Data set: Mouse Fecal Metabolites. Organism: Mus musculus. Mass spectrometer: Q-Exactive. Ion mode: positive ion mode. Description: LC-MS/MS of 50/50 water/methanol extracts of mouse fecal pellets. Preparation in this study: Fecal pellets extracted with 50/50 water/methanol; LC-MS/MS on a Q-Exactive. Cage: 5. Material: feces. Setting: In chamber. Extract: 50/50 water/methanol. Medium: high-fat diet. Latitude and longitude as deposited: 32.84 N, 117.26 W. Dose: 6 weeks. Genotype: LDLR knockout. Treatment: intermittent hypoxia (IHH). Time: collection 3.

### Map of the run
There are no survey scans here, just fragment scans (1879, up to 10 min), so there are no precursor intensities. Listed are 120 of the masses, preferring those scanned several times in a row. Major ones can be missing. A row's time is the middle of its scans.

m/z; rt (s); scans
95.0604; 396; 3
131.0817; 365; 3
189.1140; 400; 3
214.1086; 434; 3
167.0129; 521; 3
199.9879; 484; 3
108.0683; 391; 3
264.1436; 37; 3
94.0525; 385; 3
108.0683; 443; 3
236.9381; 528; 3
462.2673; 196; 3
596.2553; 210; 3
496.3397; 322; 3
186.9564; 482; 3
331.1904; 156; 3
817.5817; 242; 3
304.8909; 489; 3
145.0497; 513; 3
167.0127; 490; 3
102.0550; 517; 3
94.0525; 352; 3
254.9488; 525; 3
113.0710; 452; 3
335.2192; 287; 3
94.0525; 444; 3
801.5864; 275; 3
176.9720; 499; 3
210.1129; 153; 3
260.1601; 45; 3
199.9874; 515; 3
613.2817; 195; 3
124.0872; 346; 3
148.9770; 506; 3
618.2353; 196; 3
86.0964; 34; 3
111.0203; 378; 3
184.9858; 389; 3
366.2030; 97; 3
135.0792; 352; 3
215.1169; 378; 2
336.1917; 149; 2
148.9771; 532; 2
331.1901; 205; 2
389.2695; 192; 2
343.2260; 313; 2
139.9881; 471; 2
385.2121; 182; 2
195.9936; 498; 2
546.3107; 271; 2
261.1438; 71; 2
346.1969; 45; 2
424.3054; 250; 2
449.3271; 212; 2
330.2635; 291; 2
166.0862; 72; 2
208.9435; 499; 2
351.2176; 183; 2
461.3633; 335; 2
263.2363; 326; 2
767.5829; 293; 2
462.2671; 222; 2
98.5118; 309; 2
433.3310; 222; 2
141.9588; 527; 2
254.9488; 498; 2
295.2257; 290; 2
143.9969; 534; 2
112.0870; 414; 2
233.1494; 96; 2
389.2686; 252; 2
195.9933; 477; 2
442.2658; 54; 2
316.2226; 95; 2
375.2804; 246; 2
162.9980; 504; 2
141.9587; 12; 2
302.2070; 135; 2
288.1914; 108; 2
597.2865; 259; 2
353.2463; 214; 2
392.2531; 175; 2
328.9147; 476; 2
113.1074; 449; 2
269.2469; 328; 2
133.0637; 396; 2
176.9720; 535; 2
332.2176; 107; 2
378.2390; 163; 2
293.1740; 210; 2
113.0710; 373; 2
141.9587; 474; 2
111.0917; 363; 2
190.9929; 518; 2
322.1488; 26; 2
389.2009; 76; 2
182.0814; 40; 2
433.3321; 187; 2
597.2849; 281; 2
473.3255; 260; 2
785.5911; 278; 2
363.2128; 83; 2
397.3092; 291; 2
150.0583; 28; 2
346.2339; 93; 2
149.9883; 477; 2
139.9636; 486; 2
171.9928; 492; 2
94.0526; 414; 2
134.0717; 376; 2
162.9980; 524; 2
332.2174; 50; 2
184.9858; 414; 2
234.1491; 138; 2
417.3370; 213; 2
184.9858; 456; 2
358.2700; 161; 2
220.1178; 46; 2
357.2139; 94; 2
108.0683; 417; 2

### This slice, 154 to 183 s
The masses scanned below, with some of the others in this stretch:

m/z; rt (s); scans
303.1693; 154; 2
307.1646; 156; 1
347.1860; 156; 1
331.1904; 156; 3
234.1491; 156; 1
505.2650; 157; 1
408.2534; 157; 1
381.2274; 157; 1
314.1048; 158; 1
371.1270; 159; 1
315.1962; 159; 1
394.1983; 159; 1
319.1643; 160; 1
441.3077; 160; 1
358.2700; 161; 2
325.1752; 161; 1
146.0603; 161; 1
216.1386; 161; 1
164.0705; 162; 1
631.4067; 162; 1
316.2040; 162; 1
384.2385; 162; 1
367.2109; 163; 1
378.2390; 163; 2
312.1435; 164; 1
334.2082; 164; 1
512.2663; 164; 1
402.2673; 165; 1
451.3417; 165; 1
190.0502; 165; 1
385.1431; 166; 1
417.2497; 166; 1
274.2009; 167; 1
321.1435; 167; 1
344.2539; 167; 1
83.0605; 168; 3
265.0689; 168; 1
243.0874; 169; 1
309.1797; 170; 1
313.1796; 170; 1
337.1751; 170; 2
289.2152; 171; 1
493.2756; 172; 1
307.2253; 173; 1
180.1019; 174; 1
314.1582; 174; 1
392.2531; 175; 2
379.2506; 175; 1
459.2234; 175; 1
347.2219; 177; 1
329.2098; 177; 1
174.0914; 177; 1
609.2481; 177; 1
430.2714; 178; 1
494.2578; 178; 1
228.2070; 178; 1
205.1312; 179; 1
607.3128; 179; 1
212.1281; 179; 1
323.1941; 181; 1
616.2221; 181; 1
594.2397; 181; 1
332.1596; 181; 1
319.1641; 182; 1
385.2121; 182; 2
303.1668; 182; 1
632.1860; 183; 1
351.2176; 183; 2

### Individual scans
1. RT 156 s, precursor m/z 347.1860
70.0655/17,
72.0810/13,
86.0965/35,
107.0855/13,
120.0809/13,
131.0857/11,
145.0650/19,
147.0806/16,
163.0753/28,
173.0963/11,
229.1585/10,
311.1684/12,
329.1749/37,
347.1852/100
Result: Precursor loses H2O to 329.1749. Fragments with one fitting formula: 131.0857 C10H11+, 120.0809 C8H10N+, 107.0855 C8H11+, 86.0965 C5H12N+, 72.0810 C4H10N+, 70.0655 C4H8N+. Often a marker: 120.0809 (phenylalanine immonium), 86.0965 (leucine or isoleucine immonium), 70.0655 (proline immonium); isomers are possible.

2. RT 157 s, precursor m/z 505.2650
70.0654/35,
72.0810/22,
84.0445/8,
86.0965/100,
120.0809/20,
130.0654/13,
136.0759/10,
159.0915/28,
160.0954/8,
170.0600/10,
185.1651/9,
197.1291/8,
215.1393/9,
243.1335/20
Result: C25H37N4O7+; most likely C25H36N4O7 as [M+H]+. No structure assigned. (p = 0.90).
Fragment ions: 70.0654 C4H8N+; 72.0810 C4H10N+; 84.0445 C4H6NO+; 86.0965 C5H12N+; 120.0809 C8H10N+; 130.0654 C9H8N+; 136.0759 C8H10NO+; 159.0915 C10H11N2+; 170.0600 C11H8NO+; 185.1651 C10H21N2O+; 197.1291 C10H17N2O2+; 215.1393 C10H19N2O3+; 243.1335 C11H19N2O4+

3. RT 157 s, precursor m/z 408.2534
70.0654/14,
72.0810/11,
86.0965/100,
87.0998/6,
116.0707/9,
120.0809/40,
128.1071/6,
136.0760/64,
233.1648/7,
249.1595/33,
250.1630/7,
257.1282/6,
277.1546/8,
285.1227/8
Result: Fragments with one fitting formula: 120.0809 C8H10N+, 116.0707 C5H10NO2+, 86.0965 C5H12N+, 72.0810 C4H10N+, 70.0654 C4H8N+. Often a marker: 120.0809 (phenylalanine immonium), 86.0965 (leucine or isoleucine immonium); isomers are possible.

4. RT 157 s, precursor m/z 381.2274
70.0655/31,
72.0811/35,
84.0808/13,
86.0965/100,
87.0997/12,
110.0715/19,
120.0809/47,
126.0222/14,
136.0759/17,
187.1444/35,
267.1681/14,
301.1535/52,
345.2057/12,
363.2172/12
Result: Precursor loses H2O to 363.2172, 2 H2O to 345.2057. Fragments with one fitting formula: 120.0809 C8H10N+, 86.0965 C5H12N+, 84.0808 C5H10N+, 72.0811 C4H10N+, 70.0655 C4H8N+. Often a marker: 120.0809 (phenylalanine immonium), 86.0965 (leucine or isoleucine immonium), 70.0655 (proline immonium); isomers are possible.

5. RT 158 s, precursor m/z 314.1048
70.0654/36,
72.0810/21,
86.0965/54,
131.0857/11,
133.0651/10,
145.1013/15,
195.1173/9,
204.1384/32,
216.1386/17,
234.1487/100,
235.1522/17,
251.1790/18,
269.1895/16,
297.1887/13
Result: Candidate ion formulas, none certain: C14H20NO5S+, score 0.25. Precursor loses SO3 to 234.1487. Fragments with one fitting formula: 145.1013 C11H13+, 131.0857 C10H11+, 86.0965 C5H12N+, 72.0810 C4H10N+, 70.0654 C4H8N+. Often a marker: 86.0965 (leucine or isoleucine immonium), 70.0654 (proline immonium); isomers are possible.

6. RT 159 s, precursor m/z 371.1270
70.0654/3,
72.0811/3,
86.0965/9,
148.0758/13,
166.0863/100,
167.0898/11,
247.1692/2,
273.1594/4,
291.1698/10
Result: Candidate ion formulas, none certain: C16H23N2O6S+, score 0.32. Precursor loses SO3 to 291.1698. Fragments with one fitting formula: 86.0965 C5H12N+.

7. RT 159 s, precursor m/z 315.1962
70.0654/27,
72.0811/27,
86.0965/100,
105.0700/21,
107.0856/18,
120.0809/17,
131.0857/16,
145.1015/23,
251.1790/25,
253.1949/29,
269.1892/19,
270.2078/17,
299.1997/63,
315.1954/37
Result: Precursor loses CH2O2 + H2O to 251.1790. Fragments with one fitting formula: 145.1015 C11H13+, 131.0857 C10H11+, 120.0809 C8H10N+, 107.0856 C8H11+, 105.0700 C8H9+, 86.0965 C5H12N+, 72.0811 C4H10N+, 70.0654 C4H8N+. Often a marker: 120.0809 (phenylalanine immonium), 86.0965 (leucine or isoleucine immonium), 70.0654 (proline immonium); isomers are possible.

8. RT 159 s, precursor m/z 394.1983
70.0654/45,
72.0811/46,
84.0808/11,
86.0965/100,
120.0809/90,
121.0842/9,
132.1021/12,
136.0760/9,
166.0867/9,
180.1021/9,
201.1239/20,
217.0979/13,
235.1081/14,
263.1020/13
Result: Tentatively Leu-Asp-Phe, CC(C)CC(N)C(=O)NC(CC(=O)O)C(=O)NC(Cc1ccccc1)C(=O)O or a related isomer (C19H27N3O6, [M+H]+). (p = 0.52).
Fragment ions: 70.0654 C4H8N+; 72.0811 C4H10N+; 84.0808 C5H10N+; 86.0965 C5H12N+; 120.0809 C8H10N+; 132.1021 C6H14NO2+; 136.0760 C8H10NO+; 166.0867 C9H12NO2+; 180.1021 C10H14NO2+; 201.1239 C9H17N2O3+ loss of C10H11NO3; 217.0979 C12H13N2O2+ loss of C7H15NO4; 235.1081 C12H15N2O3+ loss of C7H13NO3; 263.1020 C13H15N2O4+ loss of C6H13NO2

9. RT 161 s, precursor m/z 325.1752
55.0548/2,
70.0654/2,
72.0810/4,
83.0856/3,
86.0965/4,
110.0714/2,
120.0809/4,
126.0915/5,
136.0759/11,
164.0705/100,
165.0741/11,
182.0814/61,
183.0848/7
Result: Ion formula probably C16H25N2O5+. This spectrum alone may not be enough to confirm it. (p = 0.72).
Fragment ions: 72.0810 C4H10N+; 126.0915 C7H12NO+ loss of C9H13NO4; 136.0759 C8H10NO+ loss of C8H15NO4; 164.0705 C9H10NO2+ loss of C7H15NO3; 182.0814 C9H12NO3+ loss of C7H13NO2

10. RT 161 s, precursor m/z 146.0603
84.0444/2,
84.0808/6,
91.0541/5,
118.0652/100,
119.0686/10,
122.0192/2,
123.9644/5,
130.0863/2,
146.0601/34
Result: Ion formula probably C9H8NO+. (p = 0.86). Class: Indoles and derivatives. A better scan would help confirm this.
Fragment ions: 91.0541 C7H7+ loss of C2HNO; 118.0652 C8H8N+ loss of CO; 146.0601 C9H8NO+ (precursor)

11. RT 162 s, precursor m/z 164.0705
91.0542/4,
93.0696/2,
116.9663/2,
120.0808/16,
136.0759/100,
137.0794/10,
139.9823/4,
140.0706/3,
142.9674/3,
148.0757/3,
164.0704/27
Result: Tentatively Tyrosine, NC(Cc1ccc(O)cc1)C(=O)O or a related isomer (C9H11NO3, [M+H-H2O]+). (p = 0.58).
Fragment ions: 120.0808 C8H10N+ loss of CO2; 136.0759 C8H10NO+ loss of CO; 164.0704 C9H10NO2+ (precursor)
Chance of each structure for C9H11NO3 [M+H-H2O]+: Tyrosine, NC(Cc1ccc(O)cc1)C(=O)O, p=7%; 3-Hydroxyphenylalanine, NC(Cc1cccc(O)c1)C(=O)O, p=3%; something else, p=90%

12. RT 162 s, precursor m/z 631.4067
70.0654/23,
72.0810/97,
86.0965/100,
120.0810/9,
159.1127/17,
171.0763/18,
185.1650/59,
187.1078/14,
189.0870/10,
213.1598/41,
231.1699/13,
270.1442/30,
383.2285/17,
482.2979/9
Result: Tentatively CC(C)CC(N)C(=O)NC(C(=O)NC(C(=O)NC(C(=O)NC(CO)C(=O)NC(CC(C)C)C(=O)O)C(C)C)C(C)O)C(C)C or a related isomer (C29H54N6O9, [M+H]+). (p = 0.51).
Fragment ions: 70.0654 C4H8N+; 72.0810 C4H10N+; 86.0965 C5H12N+; 120.0810 C8H10N+; 159.1127 C7H15N2O2+; 171.0763 C7H11N2O3+; 185.1650 C10H21N2O+; 187.1078 C8H15N2O3+; 189.0870 C7H13N2O4+; 213.1598 C11H21N2O2+; 231.1699 C11H23N2O3+; 270.1442 C12H20N3O4+; 482.2979 C23H40N5O6+ loss of C6H15NO3

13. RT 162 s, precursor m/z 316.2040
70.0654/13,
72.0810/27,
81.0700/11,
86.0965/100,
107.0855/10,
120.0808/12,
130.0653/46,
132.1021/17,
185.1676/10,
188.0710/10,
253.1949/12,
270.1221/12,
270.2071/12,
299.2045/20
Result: Candidate ion formulas, none certain: C16H31NO3P+, score 0.28. Fragments with one fitting formula: 130.0653 C9H8N+, 120.0808 C8H10N+, 107.0855 C8H11+, 86.0965 C5H12N+, 81.0700 C6H9+, 72.0810 C4H10N+, 70.0654 C4H8N+. Often a marker: 130.0653 (indole methylene), 86.0965 (leucine or isoleucine immonium); isomers are possible.

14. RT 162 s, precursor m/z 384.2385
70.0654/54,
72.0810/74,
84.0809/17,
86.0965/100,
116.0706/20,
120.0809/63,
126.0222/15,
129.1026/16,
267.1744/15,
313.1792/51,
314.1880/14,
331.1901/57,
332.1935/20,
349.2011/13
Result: Ion formula probably C20H34NO6+. This ion alone may not settle the call. (p = 0.88).
Fragment ions: 267.1744 C19H23O+; 313.1792 C20H25O3+; 314.1880 C20H26O3+•; 331.1901 C20H27O4+ loss of 2 H2O + NH3; 349.2011 C20H29O5+ loss of H2O + NH3

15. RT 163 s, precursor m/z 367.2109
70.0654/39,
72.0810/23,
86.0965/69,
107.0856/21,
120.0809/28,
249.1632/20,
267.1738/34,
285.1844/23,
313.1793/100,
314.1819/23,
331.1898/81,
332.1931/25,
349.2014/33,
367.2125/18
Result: Precursor loses H2O to 349.2014, 2 H2O to 331.1898, 3 H2O to 313.1793. Fragments with one fitting formula: 120.0809 C8H10N+, 107.0856 C8H11+, 86.0965 C5H12N+, 72.0810 C4H10N+, 70.0654 C4H8N+. Often a marker: 120.0809 (phenylalanine immonium), 86.0965 (leucine or isoleucine immonium), 70.0654 (proline immonium); isomers are possible.

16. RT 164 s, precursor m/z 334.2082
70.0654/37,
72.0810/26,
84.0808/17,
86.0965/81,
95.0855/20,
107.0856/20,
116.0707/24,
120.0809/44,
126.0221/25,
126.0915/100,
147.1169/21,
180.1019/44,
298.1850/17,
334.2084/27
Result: Fragments with one fitting formula: 147.1169 C11H15+, 120.0809 C8H10N+, 116.0707 C5H10NO2+, 107.0856 C8H11+, 95.0855 C7H11+, 86.0965 C5H12N+, 84.0808 C5H10N+, 72.0810 C4H10N+, 70.0654 C4H8N+. Often a marker: 120.0809 (phenylalanine immonium), 86.0965 (leucine or isoleucine immonium), 84.0808 (lysine or pipecolate immonium); isomers are possible.

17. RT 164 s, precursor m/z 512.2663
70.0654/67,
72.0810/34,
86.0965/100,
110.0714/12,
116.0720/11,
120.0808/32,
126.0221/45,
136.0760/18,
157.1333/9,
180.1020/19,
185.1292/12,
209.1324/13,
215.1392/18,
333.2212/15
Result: C26H42NO7S+; most likely C26H41NO7S as [M+H]+. No structure assigned. (p = 0.70). Class: Steroids and steroid derivatives. A better scan would help confirm this.
Fragment ions: 70.0654 C4H8N+; 72.0810 C4H10N+; 86.0965 C5H12N+; 120.0808 C8H10N+; 126.0221 C2H8NO3S+; 136.0760 C8H10NO+; 180.1020 C10H14NO2+; 209.1324 C16H17+; 333.2212 C24H29O+

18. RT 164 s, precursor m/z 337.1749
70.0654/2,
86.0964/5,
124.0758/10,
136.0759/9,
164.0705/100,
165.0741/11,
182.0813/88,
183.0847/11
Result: C17H25N2O5+; most likely C17H24N2O5 as [M+H]+. No structure assigned. A better scan would help confirm this. (p = 0.80).
Fragment ions: 86.0964 C5H12N+; 124.0758 C7H10NO+; 136.0759 C8H10NO+; 164.0705 C9H10NO2+ loss of C8H15NO3; 182.0813 C9H12NO3+ loss of C8H13NO2

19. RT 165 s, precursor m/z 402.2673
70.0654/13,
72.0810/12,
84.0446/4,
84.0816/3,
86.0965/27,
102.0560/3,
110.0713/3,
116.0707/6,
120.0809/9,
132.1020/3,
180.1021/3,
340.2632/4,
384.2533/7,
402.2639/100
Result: Fragments with one fitting formula: 120.0809 C8H10N+, 116.0707 C5H10NO2+, 102.0560 C4H8NO2+, 86.0965 C5H12N+, 84.0816 C5H10N+, 84.0446 C4H6NO+, 72.0810 C4H10N+, 70.0654 C4H8N+. Often a marker: 120.0809 (phenylalanine immonium), 86.0965 (leucine or isoleucine immonium), 70.0654 (proline immonium); isomers are possible.

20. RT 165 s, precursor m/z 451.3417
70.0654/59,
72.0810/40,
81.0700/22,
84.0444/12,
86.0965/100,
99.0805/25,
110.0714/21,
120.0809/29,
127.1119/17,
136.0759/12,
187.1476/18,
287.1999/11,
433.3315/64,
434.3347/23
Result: Candidate ion formulas, none certain: C28H43N4O+, score 0.20. Precursor loses H2O to 433.3315. Fragments with one fitting formula: 120.0809 C8H10N+, 86.0965 C5H12N+, 84.0444 C4H6NO+, 81.0700 C6H9+, 72.0810 C4H10N+, 70.0654 C4H8N+. Often a marker: 120.0809 (phenylalanine immonium), 86.0965 (leucine or isoleucine immonium), 70.0654 (proline immonium); isomers are possible.

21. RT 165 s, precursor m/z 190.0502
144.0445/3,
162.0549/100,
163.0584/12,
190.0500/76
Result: [M+H]+ of C10H7NO3, probably Kynurenic acid, O=C(O)c1cc(=O)c2ccccc2[nH]1. (p = 0.79). Class: Quinolines and derivatives.
Fragment ions: 162.0549 C9H8NO2+ loss of CO; 190.0500 C10H8NO3+ (precursor)
Chance of each structure for C10H7NO3 [M+H]+: Kynurenic acid, O=C(O)c1cc(=O)c2ccccc2[nH]1, p=79%; 8-hydroxy-2-quinolinecarboxylic acid, O=C(O)c1ccc2cccc(O)c2n1, p=5%; something else, p=16%

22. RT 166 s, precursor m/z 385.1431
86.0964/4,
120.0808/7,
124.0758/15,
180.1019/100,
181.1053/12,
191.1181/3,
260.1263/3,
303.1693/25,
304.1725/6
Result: Candidate ion formulas, none certain: C17H25N2O6S+, score 0.22. Fragments with one fitting formula: 120.0808 C8H10N+.

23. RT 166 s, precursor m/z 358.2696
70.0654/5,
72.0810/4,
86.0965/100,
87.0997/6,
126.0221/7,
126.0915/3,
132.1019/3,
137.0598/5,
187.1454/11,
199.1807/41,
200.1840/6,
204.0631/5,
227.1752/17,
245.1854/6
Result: C18H36N3O4+; most likely C18H35N3O4 as [M+H]+. No structure assigned. (p = 0.96).
Fragment ions: 70.0654 C4H8N+; 72.0810 C4H10N+; 86.0965 C5H12N+; 137.0598 C8H9O2+; 187.1454 C9H19N2O2+ loss of C9H17NO2; 199.1807 C11H23N2O+ loss of C7H13NO3; 227.1752 C12H23N2O2+ loss of C6H13NO2; 245.1854 C12H25N2O3+ loss of C6H11NO
Chance of each structure for C18H35N3O4 [M+H]+: Leu-leu-leu, CC(C)CC(N)C(=O)NC(CC(C)C)C(=O)NC(CC(C)C)C(=O)O, p=15%; Ile-Ile-Ile, CCC(C)C(N)C(=O)NC(C(=O)NC(C(=O)O)C(C)CC)C(C)CC, p=4%; something else, p=81%

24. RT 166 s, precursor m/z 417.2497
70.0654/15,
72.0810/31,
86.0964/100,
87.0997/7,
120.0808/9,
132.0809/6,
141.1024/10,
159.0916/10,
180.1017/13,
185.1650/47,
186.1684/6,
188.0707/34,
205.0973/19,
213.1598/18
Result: Tentatively CCC(C)C(N)C(=O)NC(C(=O)NC(Cc1c[nH]c2ccccc12)C(=O)O)C(C)C or a related isomer (C22H32N4O4, [M+H]+). (p = 0.52). Class: Polypeptides.
Fragment ions: 70.0654 C4H8N+; 72.0810 C4H10N+; 86.0964 C5H12N+; 120.0808 C8H10N+; 132.0809 C9H10N+; 141.1024 C7H13N2O+; 159.0916 C10H11N2+; 180.1017 C10H14NO2+; 185.1650 C10H21N2O+; 188.0707 C11H10NO2+; 205.0973 C11H13N2O2+; 213.1598 C11H21N2O2+
Chance of each structure for C22H32N4O4 [M+H]+: CCC(C)C(N)C(=O)NC(C(=O)NC(Cc1c[nH]c2ccccc12)C(=O)O)C(C)C, p=21%; something else, p=79%

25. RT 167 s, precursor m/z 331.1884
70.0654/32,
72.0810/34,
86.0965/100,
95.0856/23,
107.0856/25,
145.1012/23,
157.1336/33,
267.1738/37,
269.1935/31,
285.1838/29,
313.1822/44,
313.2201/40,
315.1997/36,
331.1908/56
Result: Precursor loses CH2O2 to 285.1838, CH2O2 + H2O to 267.1738. Fragments with one fitting formula: 145.1012 C11H13+, 107.0856 C8H11+, 95.0856 C7H11+, 86.0965 C5H12N+, 72.0810 C4H10N+, 70.0654 C4H8N+. Often a marker: 86.0965 (leucine or isoleucine immonium), 70.0654 (proline immonium); isomers are possible.

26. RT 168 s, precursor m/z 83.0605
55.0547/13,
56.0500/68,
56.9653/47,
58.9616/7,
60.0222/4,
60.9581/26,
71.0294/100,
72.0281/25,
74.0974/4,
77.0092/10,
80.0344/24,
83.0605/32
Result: Ion formula C4H7N2+; adduct and structure open. A better scan would help confirm this. Some main peaks are unassigned, so the spectrum may be mixed.

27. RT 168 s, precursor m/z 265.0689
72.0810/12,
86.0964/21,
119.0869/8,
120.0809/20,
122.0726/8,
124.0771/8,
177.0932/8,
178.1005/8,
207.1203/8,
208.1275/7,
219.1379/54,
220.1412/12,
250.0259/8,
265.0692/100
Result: Ion formula C12H10N4NaO2+; adduct and structure open. This ion alone may not settle the call.

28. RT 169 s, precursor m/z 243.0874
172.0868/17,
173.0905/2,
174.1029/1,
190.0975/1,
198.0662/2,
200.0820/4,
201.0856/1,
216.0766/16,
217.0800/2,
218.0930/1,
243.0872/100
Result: [M+H]+, C12H10N4O2, Cc1cc2nc3[nH]c(=O)[nH]c(=O)c3nc2cc1C, lumichrome [level 2] Regioisomers cannot be ruled out by MS2. Belongs to Pteridines and derivatives.
Fragment ions: 172.0868 C10H10N3+ loss of C2HNO2; 198.0662 C11H8N3O+ loss of CH3NO; 200.0820 C11H10N3O+ loss of HNCO; 216.0766 C11H10N3O2+ loss of HCN; 243.0872 C12H11N4O2+ (precursor)

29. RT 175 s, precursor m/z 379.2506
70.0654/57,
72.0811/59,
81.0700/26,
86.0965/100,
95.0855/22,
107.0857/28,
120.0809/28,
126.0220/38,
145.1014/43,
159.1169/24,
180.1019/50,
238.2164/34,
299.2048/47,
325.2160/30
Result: Fragments with one fitting formula: 159.1169 C12H15+, 145.1014 C11H13+, 120.0809 C8H10N+, 107.0857 C8H11+, 95.0855 C7H11+, 86.0965 C5H12N+, 81.0700 C6H9+, 72.0811 C4H10N+, 70.0654 C4H8N+. Often a marker: 120.0809 (phenylalanine immonium), 86.0965 (leucine or isoleucine immonium), 70.0654 (proline immonium); isomers are possible.

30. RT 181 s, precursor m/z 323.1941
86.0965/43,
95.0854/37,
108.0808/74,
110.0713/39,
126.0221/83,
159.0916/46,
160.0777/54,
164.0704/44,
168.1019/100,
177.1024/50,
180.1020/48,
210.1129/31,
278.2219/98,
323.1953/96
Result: Fragments with one fitting formula: 108.0808 C7H10N+, 95.0854 C7H11+, 86.0965 C5H12N+. Often a marker: 86.0965 (leucine or isoleucine immonium); isomers are possible.

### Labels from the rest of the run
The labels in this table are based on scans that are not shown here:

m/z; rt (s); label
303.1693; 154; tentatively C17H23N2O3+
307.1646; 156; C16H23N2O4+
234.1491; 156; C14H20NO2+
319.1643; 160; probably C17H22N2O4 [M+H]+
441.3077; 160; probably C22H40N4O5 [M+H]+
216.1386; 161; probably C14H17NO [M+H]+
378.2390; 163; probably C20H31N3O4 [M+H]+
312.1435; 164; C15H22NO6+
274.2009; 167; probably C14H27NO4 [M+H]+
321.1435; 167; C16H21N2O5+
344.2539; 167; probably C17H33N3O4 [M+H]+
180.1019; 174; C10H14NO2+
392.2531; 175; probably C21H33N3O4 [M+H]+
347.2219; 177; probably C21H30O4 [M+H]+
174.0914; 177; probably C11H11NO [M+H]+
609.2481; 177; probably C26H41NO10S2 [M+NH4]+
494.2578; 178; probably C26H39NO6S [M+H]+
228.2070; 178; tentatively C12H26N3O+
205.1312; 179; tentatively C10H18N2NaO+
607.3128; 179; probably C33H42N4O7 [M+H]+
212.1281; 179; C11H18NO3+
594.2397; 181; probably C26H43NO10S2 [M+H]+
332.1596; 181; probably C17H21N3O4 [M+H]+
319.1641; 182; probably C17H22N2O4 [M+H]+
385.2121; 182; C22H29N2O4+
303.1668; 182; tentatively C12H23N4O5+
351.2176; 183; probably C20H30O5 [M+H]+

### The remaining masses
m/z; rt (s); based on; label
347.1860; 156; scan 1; no label
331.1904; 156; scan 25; no label
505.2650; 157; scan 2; probably C25H36N4O7 [M+H]+
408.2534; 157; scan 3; no label
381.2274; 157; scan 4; no label
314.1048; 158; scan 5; no label
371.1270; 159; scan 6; no label
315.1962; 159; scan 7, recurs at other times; no label (perhaps background, or a peak's tail)
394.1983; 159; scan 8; tentatively Leu-Asp-Phe or an isomer, C19H27N3O6 [M+H]+
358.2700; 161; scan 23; probably C18H35N3O4 [M+H]+
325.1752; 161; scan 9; tentatively C16H25N2O5+
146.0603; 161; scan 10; tentatively C9H8NO+
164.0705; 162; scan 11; tentatively Tyrosine or an isomer, C9H11NO3 [M+H-H2O]+
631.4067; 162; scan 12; tentatively CC(C)CC(N)C(=O)NC(C(=O)NC(C(=O)NC(C(=O)NC(CO)C(=O)NC(CC(C)C)C(=O)O)C(C)C)C(C)O)C(C)C or an isomer, C29H54N6O9 [M+H]+
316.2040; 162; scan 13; no label
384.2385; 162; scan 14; tentatively C20H34NO6+
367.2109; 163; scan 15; no label
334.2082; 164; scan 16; no label
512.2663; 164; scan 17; probably C26H41NO7S [M+H]+
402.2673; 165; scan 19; no label
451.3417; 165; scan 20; no label
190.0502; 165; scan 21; likely Kynurenic acid, C10H7NO3 [M+H]+
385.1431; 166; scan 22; no label
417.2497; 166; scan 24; tentatively CCC(C)C(N)C(=O)NC(C(=O)NC(Cc1c[nH]c2ccccc12)C(=O)O)C(C)C or an isomer, C22H32N4O4 [M+H]+
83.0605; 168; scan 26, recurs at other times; probably C4H7N2+ (the spectrum may be mixed) (perhaps background, or a peak's tail)
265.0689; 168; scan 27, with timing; probably [M+Na]+ of the molecule that gives 243.0874 (putatively lumichrome)
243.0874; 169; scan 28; putatively lumichrome, C12H10N4O2 [M+H]+
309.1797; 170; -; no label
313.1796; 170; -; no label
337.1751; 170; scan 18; probably C17H24N2O5 [M+H]+
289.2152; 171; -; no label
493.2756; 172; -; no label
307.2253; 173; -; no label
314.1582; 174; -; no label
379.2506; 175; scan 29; no label
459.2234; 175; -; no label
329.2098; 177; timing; probably [M+H-H2O]+ of the molecule that gives 347.2219 (C21H30O4)
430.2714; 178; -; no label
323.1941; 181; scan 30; no label
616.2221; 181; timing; probably [M+Na]+ of the molecule that gives 594.2397 (C26H43NO10S2)
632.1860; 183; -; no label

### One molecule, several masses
- At 169 s, 2 masses probably come from one molecule, putatively lumichrome (C12H10N4O2): 243.0874 [M+H]+ and 265.0689 [M+Na]+.
- At 177 s, 2 masses probably come from one molecule, C21H30O4: 347.2219 [M+H]+ and 329.2098 [M+H-H2O]+.
- At 181 s, 2 masses probably come from one molecule, C26H43NO10S2: 594.2397 [M+H]+ and 616.2221 [M+Na]+.